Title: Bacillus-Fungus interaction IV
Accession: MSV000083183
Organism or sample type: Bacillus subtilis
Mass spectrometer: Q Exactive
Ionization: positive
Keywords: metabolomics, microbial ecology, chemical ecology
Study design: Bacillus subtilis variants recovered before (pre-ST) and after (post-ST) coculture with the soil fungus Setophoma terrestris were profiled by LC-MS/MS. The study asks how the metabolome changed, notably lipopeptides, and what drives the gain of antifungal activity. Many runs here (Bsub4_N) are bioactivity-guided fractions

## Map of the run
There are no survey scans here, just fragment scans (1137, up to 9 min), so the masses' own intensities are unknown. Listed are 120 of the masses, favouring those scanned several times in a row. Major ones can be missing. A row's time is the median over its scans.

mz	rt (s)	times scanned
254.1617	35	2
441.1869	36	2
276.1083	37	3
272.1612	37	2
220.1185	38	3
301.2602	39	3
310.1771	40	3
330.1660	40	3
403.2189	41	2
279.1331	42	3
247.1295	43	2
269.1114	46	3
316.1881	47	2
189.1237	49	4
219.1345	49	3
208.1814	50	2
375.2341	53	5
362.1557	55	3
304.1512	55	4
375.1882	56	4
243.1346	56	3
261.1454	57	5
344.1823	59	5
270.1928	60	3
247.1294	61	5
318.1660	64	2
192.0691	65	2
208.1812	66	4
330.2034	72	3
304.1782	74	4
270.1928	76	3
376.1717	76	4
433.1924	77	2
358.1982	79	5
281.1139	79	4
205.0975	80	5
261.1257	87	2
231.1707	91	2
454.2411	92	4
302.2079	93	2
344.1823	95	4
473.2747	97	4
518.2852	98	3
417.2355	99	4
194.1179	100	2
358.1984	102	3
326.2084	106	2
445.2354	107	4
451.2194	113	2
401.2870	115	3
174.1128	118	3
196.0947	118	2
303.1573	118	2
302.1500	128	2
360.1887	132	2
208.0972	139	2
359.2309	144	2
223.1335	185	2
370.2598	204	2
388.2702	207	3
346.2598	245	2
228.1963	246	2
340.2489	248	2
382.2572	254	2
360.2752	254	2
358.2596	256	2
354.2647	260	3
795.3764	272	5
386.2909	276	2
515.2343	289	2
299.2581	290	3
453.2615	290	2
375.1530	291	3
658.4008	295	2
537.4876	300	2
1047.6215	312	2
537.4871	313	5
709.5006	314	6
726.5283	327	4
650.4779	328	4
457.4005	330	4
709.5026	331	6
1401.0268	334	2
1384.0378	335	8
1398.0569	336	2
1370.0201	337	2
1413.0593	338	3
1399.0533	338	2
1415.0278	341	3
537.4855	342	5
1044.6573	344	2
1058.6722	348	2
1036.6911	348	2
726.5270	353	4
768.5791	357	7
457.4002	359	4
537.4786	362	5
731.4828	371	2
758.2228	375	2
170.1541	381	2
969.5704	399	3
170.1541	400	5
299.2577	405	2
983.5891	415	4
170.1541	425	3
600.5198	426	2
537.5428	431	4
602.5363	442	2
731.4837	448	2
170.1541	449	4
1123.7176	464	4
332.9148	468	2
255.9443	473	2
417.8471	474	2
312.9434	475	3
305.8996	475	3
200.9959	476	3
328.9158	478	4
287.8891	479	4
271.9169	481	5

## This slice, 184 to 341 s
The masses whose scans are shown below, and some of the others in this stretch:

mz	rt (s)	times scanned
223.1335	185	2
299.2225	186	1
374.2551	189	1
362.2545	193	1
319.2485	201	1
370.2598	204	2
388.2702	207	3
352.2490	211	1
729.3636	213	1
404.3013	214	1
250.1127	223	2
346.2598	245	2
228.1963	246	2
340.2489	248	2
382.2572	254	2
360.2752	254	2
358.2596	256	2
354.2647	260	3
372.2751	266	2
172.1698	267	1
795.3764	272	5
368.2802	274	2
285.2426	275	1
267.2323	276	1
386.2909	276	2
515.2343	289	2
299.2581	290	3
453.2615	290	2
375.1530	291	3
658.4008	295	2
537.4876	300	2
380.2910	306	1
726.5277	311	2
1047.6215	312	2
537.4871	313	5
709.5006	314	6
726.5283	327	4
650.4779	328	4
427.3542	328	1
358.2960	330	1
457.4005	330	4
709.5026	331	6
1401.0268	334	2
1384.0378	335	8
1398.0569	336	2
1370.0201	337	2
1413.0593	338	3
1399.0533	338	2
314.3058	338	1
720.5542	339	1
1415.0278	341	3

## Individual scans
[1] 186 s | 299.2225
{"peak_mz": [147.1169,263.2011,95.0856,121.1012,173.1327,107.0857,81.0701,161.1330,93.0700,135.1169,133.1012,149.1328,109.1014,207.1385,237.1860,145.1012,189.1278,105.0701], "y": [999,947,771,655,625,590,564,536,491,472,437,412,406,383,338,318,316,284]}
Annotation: Ion formula probably C17H31O4+.
Peaks: 81.0701 C6H9+ | 93.0700 C7H9+ | 95.0856 C7H11+ | 105.0701 C8H9+ | 107.0857 C8H11+ | 109.1014 C8H13+ | 121.1012 C9H13+ | 133.1012 C10H13+ | 135.1169 C10H15+ | 145.1012 C11H13+ | 147.1169 C11H15+ | 149.1328 C11H17+ | 161.1330 C12H17+ | 237.1860 C15H25O2+ | 263.2011 C17H27O2+

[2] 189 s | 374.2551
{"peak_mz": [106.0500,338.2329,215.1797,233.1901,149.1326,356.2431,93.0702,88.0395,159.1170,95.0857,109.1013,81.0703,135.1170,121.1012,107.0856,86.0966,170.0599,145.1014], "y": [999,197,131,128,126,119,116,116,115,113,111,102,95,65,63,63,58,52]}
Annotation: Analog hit: FA 15:1 amide of serine | [M+H]+ | delta +46.0055 | +CH2O2. That gives C19H35NO6 ([M+H]+). Treat the relationship as a lead only.
Peaks: 81.0703 C6H9+ | 88.0395 C3H6NO2+ | 93.0702 C7H9+ | 95.0857 C7H11+ | 106.0500 C3H8NO3+ | 107.0856 C8H11+ | 109.1013 C8H13+ | 121.1012 C9H13+ | 135.1170 C10H15+ | 149.1326 C11H17+ | 356.2431 C19H34NO5+

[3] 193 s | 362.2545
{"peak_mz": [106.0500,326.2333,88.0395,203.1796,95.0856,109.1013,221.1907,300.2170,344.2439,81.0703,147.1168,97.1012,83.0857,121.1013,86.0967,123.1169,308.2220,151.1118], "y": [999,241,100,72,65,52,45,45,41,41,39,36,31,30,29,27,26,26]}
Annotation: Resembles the [M+H]+ spectrum of FA 15:1 amide of serine (m/z 328.2482); the precursor differs by +H2O2. Formula C18H35NO6, [M+H]+. The link is tentative.
Peaks: 81.0703 C6H9+ | 83.0857 C6H11+ | 88.0395 C3H6NO2+ | 95.0856 C7H11+ | 97.1012 C7H13+ | 106.0500 C3H8NO3+ | 109.1013 C8H13+ | 121.1013 C9H13+ | 123.1169 C9H15+ | 344.2439 C18H34NO5+

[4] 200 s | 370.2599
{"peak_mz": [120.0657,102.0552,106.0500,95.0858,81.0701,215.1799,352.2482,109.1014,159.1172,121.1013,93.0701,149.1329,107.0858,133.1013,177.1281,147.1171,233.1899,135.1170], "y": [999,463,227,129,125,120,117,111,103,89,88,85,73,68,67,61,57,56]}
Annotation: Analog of FA 14:1 amide of threonine; mass difference +42.0106, +C2H2O. That gives C20H35NO5 ([M+H]+). The link is tentative.
Peaks: 81.0701 C6H9+ | 93.0701 C7H9+ | 95.0858 C7H11+ | 102.0552 C4H8NO2+ | 107.0858 C8H11+ | 109.1014 C8H13+ | 120.0657 C4H10NO3+ | 121.1013 C9H13+ | 135.1170 C10H15+ | 149.1329 C11H17+ | 177.1281 C12H17O+ | 233.1899 C16H25O+ | 352.2482 C20H34NO4+

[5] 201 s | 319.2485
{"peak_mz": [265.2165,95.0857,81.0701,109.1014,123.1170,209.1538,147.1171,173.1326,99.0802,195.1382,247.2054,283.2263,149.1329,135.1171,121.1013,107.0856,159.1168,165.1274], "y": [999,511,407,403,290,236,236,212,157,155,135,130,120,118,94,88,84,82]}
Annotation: Likely formula C17H34O5 ([M+H]+, ion C17H35O5+). Likely class: Fatty Acyls.
Peaks: 81.0701 C6H9+ | 95.0857 C7H11+ | 99.0802 C6H11O+ | 107.0856 C8H11+ | 109.1014 C8H13+ | 121.1013 C9H13+ | 123.1170 C9H15+ | 135.1171 C10H15+ | 147.1171 C11H15+ | 149.1329 C11H17+ | 159.1168 C12H15+ | 165.1274 C11H17O+ | 173.1326 C13H17+ | 247.2054 C17H27O+ | 265.2165 C17H29O2+ | 283.2263 C17H31O3+

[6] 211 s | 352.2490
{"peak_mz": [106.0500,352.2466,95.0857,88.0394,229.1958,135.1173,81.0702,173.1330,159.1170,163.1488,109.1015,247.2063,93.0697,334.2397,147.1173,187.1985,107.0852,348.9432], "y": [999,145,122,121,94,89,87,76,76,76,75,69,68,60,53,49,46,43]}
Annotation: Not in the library, but it fragments like FA 18:2 amide of serine offset by -16.0313 = -CH4. That gives C20H33NO4 ([M+H]+). The link is tentative.
Peaks: 81.0702 C6H9+ | 88.0394 C3H6NO2+ | 93.0697 C7H9+ | 95.0857 C7H11+ | 106.0500 C3H8NO3+ | 107.0852 C8H11+ | 109.1015 C8H13+ | 135.1173 C10H15+ | 147.1173 C11H15+ | 159.1170 C12H15+ | 163.1488 C12H19+ | 229.1958 C17H25+ | 247.2063 C17H27O+ | 334.2397 C20H32NO3+ | 352.2466 C20H34NO4+ precursor

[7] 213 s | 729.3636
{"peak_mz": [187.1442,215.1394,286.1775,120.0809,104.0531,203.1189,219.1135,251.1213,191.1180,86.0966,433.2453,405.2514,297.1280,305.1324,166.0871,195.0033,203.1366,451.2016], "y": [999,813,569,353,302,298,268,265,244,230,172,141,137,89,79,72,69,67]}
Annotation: Likely formula C36H52N6O8S ([M+H]+, ion C36H53N6O8S+). Likely class: Carboxylic acids and derivatives.
Peaks: 86.0966 C5H12N+ | 104.0531 C4H10NS+ | 120.0809 C8H10N+ | 166.0871 C9H12NO2+ | 187.1442 C9H19N2O2+ | 191.1180 C11H15N2O+ | 203.1189 C12H15N2O+ | 215.1394 C10H19N2O3+ | 219.1135 C12H15N2O2+ | 251.1213 C13H19N2OS+ | 286.1775 C13H24N3O4+ | 405.2514 C21H33N4O4+ | 451.2016 C21H31N4O5S+

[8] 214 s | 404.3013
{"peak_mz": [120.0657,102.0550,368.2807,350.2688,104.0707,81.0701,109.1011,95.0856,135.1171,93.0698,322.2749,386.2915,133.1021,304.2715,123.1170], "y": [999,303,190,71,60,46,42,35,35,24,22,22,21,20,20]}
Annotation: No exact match. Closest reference: 3-hydroxyhexadecanoyl homoserine, CCCCCCCCCCCCCC(O)CC(=O)NC(CCO)C(=O)O ([M+H]+ 374.2901), shifted by +30.0106 (+CH2O). Formula C21H41NO6, [M+H]+. The scaffold is a hypothesis.
Peaks: 81.0701 C6H9+ | 93.0698 C7H9+ | 95.0856 C7H11+ | 102.0550 C4H8NO2+ | 104.0707 C4H10NO2+ | 109.1011 C8H13+ | 120.0657 C4H10NO3+ | 123.1170 C9H15+ | 135.1171 C10H15+ | 350.2688 C21H36NO3+ | 368.2807 C21H38NO4+ | 386.2915 C21H40NO5+

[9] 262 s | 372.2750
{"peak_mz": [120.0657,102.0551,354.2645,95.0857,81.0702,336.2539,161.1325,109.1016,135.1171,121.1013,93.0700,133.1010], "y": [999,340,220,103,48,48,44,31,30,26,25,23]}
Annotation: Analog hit: FA 17:1 amide of threonine | [M+H]+ | delta +1.9793 | +O -CH2. So [M+H]+ of C20H37NO5. The scaffold is a hypothesis.
Peaks: 81.0702 C6H9+ | 93.0700 C7H9+ | 95.0857 C7H11+ | 102.0551 C4H8NO2+ | 109.1016 C8H13+ | 120.0657 C4H10NO3+ | 121.1013 C9H13+ | 135.1171 C10H15+ | 336.2539 C20H34NO3+ | 354.2645 C20H36NO4+

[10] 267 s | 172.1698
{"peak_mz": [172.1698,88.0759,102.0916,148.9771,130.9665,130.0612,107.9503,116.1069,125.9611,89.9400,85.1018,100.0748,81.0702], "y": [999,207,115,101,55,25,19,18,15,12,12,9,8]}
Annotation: Likely formula C10H21NO ([M+H]+, ion C10H22NO+).
Peaks: 85.1018 C6H13+ | 88.0759 C4H10NO+ | 102.0916 C5H12NO+ | 116.1069 C6H14NO+ | 172.1698 C10H22NO+ precursor
Candidates for C10H21NO [M+H]+, with the chance of each: 12% Decanamide, CCCCCCCCCC(N)=O | 7% N,N-Dimethyloctanamide, CCCCCCCC(=O)N(C)C | 81% other

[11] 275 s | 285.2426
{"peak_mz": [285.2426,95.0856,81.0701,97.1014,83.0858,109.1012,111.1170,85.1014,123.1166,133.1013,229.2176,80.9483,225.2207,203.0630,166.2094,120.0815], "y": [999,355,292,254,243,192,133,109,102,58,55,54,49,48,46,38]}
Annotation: Level 4: C17H33O3+.
Peaks: 81.0701 C6H9+ | 83.0858 C6H11+ | 85.1014 C6H13+ | 95.0856 C7H11+ | 97.1014 C7H13+ | 109.1012 C8H13+ | 111.1170 C8H15+ | 123.1166 C9H15+ | 133.1013 C10H13+ | 225.2207 C15H29O+ | 229.2176 C14H29O2+ | 285.2426 C17H33O3+ precursor

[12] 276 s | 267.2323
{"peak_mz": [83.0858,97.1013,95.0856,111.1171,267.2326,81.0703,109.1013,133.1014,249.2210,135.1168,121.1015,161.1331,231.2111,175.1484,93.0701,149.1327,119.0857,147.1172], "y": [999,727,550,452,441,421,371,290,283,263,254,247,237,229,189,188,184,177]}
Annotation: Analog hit: Lactobacillic acid | CCCCCCC1CC1CCCCCCCCCC(=O)O | [M+H]+ | delta -30.0470 | -C2H6. So [M+H]+ of C17H30O2. The scaffold is a hypothesis.
Peaks: 81.0703 C6H9+ | 83.0858 C6H11+ | 93.0701 C7H9+ | 95.0856 C7H11+ | 97.1013 C7H13+ | 109.1013 C8H13+ | 111.1171 C8H15+ | 119.0857 C9H11+ | 121.1015 C9H13+ | 133.1014 C10H13+ | 135.1168 C10H15+ | 149.1327 C11H17+ | 231.2111 C17H27+ | 249.2210 C17H29O+ | 267.2326 C17H31O2+ precursor

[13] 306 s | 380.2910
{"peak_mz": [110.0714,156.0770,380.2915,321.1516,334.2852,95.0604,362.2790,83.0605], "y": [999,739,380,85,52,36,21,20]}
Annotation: Likely formula C21H37N3O3 ([M+H]+, ion C21H38N3O3+). Likely class: Carboxylic acids and derivatives.
Peaks: 110.0714 C5H8N3+ | 156.0770 C6H10N3O2+ | 334.2852 C20H36N3O+ | 380.2915 C21H38N3O3+ precursor
Candidates for C21H37N3O3 [M+H]+, with the chance of each: 9% 3-(1H-imidazol-5-yl)-2-(pentadecanoylamino)propanoic acid, CCCCCCCCCCCCCCC(=O)NC(Cc1cnc[nH]1)C(=O)O (in silico) | 5% His-C15:0, CCCCCCCCCCCCCCC(=O)NC(Cc1ncc[nH]1)C(=O)O | 86% other

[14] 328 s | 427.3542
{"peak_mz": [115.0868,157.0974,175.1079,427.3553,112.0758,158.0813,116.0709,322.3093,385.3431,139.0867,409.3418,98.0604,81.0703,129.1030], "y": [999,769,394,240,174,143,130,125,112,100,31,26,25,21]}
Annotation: Likely formula C24H46N2O4 ([M+H]+, ion C24H47N2O4+). Likely class: Carboxylic acids and derivatives.
Peaks: 112.0758 C6H10NO+ | 115.0868 C5H11N2O+ | 116.0709 C5H10NO2+ | 139.0867 C7H11N2O+ | 157.0974 C7H13N2O2+ | 158.0813 C7H12NO3+ | 175.1079 C7H15N2O3+ | 385.3431 C22H45N2O3+ | 427.3553 C24H47N2O4+ precursor
Candidates for C24H46N2O4 [M+H]+, with the chance of each: 13% CCCCCCCCCCCCCCCCC(=O)NCCCC(NC(C)=O)C(=O)O (in silico) | 87% other

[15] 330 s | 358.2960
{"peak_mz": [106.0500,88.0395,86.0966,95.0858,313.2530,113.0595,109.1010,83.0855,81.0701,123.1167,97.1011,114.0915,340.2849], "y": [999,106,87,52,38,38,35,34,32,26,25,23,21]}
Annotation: Composition C20H40NO4+; not identified further. Likely class: Carboxylic acids and derivatives.
Peaks: 86.0966 C5H12N+ | 88.0395 C3H6NO2+ | 95.0858 C7H11+ | 106.0500 C3H8NO3+

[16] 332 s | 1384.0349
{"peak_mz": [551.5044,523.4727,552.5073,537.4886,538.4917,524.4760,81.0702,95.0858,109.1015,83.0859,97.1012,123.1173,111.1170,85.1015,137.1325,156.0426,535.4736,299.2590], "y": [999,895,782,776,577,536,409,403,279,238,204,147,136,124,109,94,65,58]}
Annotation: Composition C74H149N2O16P2+; not identified further. This ion alone may not settle the call. Much of the strong signal is not assigned to this ion.

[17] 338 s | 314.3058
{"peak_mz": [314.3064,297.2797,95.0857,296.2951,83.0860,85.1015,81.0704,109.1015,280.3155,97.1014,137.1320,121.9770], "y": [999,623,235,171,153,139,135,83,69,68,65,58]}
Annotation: Level 2: Heptadecanoyl Ethanolamide | C19H39NO2 | [M+H]+ | CCCCCCCCCCCCCCCCC(=O)NCCO Lipid shorthand: NAE 17:0. The spectrum does not place double bonds or branches. Compound class: Organic nitrogen compounds / Organonitrogen compounds.
Peaks: 81.0704 C6H9+ | 83.0860 C6H11+ | 85.1015 C6H13+ | 95.0857 C7H11+ | 97.1014 C7H13+ | 109.1015 C8H13+ | 296.2951 C19H38NO+ | 297.2797 C19H37O2+ | 314.3064 C19H40NO2+ precursor

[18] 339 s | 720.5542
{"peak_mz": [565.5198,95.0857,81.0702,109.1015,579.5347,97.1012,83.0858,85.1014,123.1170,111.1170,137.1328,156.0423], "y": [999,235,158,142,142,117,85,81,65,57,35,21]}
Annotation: Composition C39H79NO8P+; not identified further. Likely class: Glycerophospholipids.
Peaks: 81.0702 C6H9+ | 83.0858 C6H11+ | 85.1014 C6H13+ | 95.0857 C7H11+ | 97.1012 C7H13+ | 109.1015 C8H13+ | 111.1170 C8H15+ | 123.1170 C9H15+ | 565.5198 C36H69O4+ | 579.5347 C37H71O4+

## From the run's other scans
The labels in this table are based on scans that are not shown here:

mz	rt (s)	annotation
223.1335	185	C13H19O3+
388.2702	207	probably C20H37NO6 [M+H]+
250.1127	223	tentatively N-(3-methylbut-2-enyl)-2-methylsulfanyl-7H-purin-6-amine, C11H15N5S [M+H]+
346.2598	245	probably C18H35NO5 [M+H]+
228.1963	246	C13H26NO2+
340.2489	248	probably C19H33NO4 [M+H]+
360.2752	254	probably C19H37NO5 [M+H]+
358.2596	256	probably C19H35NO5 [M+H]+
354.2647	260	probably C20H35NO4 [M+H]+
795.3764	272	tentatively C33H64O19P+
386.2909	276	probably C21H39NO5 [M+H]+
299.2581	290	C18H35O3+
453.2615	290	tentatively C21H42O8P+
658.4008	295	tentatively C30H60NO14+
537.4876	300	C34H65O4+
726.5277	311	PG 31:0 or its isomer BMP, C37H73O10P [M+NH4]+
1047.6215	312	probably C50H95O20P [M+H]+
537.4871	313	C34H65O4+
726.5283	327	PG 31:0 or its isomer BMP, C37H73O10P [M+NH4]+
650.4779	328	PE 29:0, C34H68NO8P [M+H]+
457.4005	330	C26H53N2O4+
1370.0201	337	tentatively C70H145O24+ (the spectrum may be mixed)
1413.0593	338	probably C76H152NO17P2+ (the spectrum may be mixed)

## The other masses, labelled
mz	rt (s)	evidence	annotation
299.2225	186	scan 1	tentatively C17H31O4+
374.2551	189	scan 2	probably C19H35NO6 [M+H]+
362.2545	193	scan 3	probably C18H35NO6 [M+H]+
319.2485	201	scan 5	probably C17H34O5 [M+H]+
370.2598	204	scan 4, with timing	probably [M+H-H2O]+ of the molecule that gives 388.2702 (C20H37NO6)
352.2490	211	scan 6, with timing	probably [M+H-2H2O]+ of the molecule that gives 388.2702 (C20H37NO6)
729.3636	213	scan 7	probably C36H52N6O8S [M+H]+
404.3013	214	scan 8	probably C21H41NO6 [M+H]+
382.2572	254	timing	probably [M+Na]+ of the molecule that gives 360.2752 (C19H37NO5)
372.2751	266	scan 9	probably C20H37NO5 [M+H]+
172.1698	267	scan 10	probably C10H21NO [M+H]+
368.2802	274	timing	probably [M+H-H2O]+ of the molecule that gives 386.2909 (C21H39NO5)
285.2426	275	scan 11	C17H33O3+
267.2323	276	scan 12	probably C17H30O2 [M+H]+
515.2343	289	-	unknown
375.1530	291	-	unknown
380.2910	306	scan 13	probably C21H37N3O3 [M+H]+
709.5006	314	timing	probably [M+H]+ of the molecule that gives 726.5277 (PG 31:0 or its isomer BMP)
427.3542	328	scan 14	probably C24H46N2O4 [M+H]+
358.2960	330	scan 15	C20H40NO4+
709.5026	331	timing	probably [M+H]+ of the molecule that gives 726.5283 (PG 31:0 or its isomer BMP)
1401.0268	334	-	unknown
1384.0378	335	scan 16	probably C74H149N2O16P2+ (the spectrum may be mixed)
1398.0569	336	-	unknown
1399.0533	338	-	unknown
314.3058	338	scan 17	putatively Heptadecanoyl Ethanolamide or an isomer, C19H39NO2 [M+H]+
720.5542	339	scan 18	C39H79NO8P+
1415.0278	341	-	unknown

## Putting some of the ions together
- At 207 s, 3 masses probably come from one molecule, C20H37NO6: 388.2702 [M+H]+, 370.2598 [M+H-H2O]+ and 352.2490 [M+H-2H2O]+.
- At 254 s, 2 masses probably come from one molecule, C19H37NO5: 360.2752 [M+H]+ and 382.2572 [M+Na]+.
- At 276 s, 2 masses probably come from one molecule, C21H39NO5: 386.2909 [M+H]+ and 368.2802 [M+H-H2O]+.
- At 311 s, 2 masses probably come from one molecule, PG 31:0 or its isomer BMP (C37H73O10P): 726.5277 [M+NH4]+ and 709.5006 [M+H]+.
- At 327 s, 2 masses probably come from one molecule, PG 31:0 or its isomer BMP (C37H73O10P): 726.5283 [M+NH4]+ and 709.5026 [M+H]+.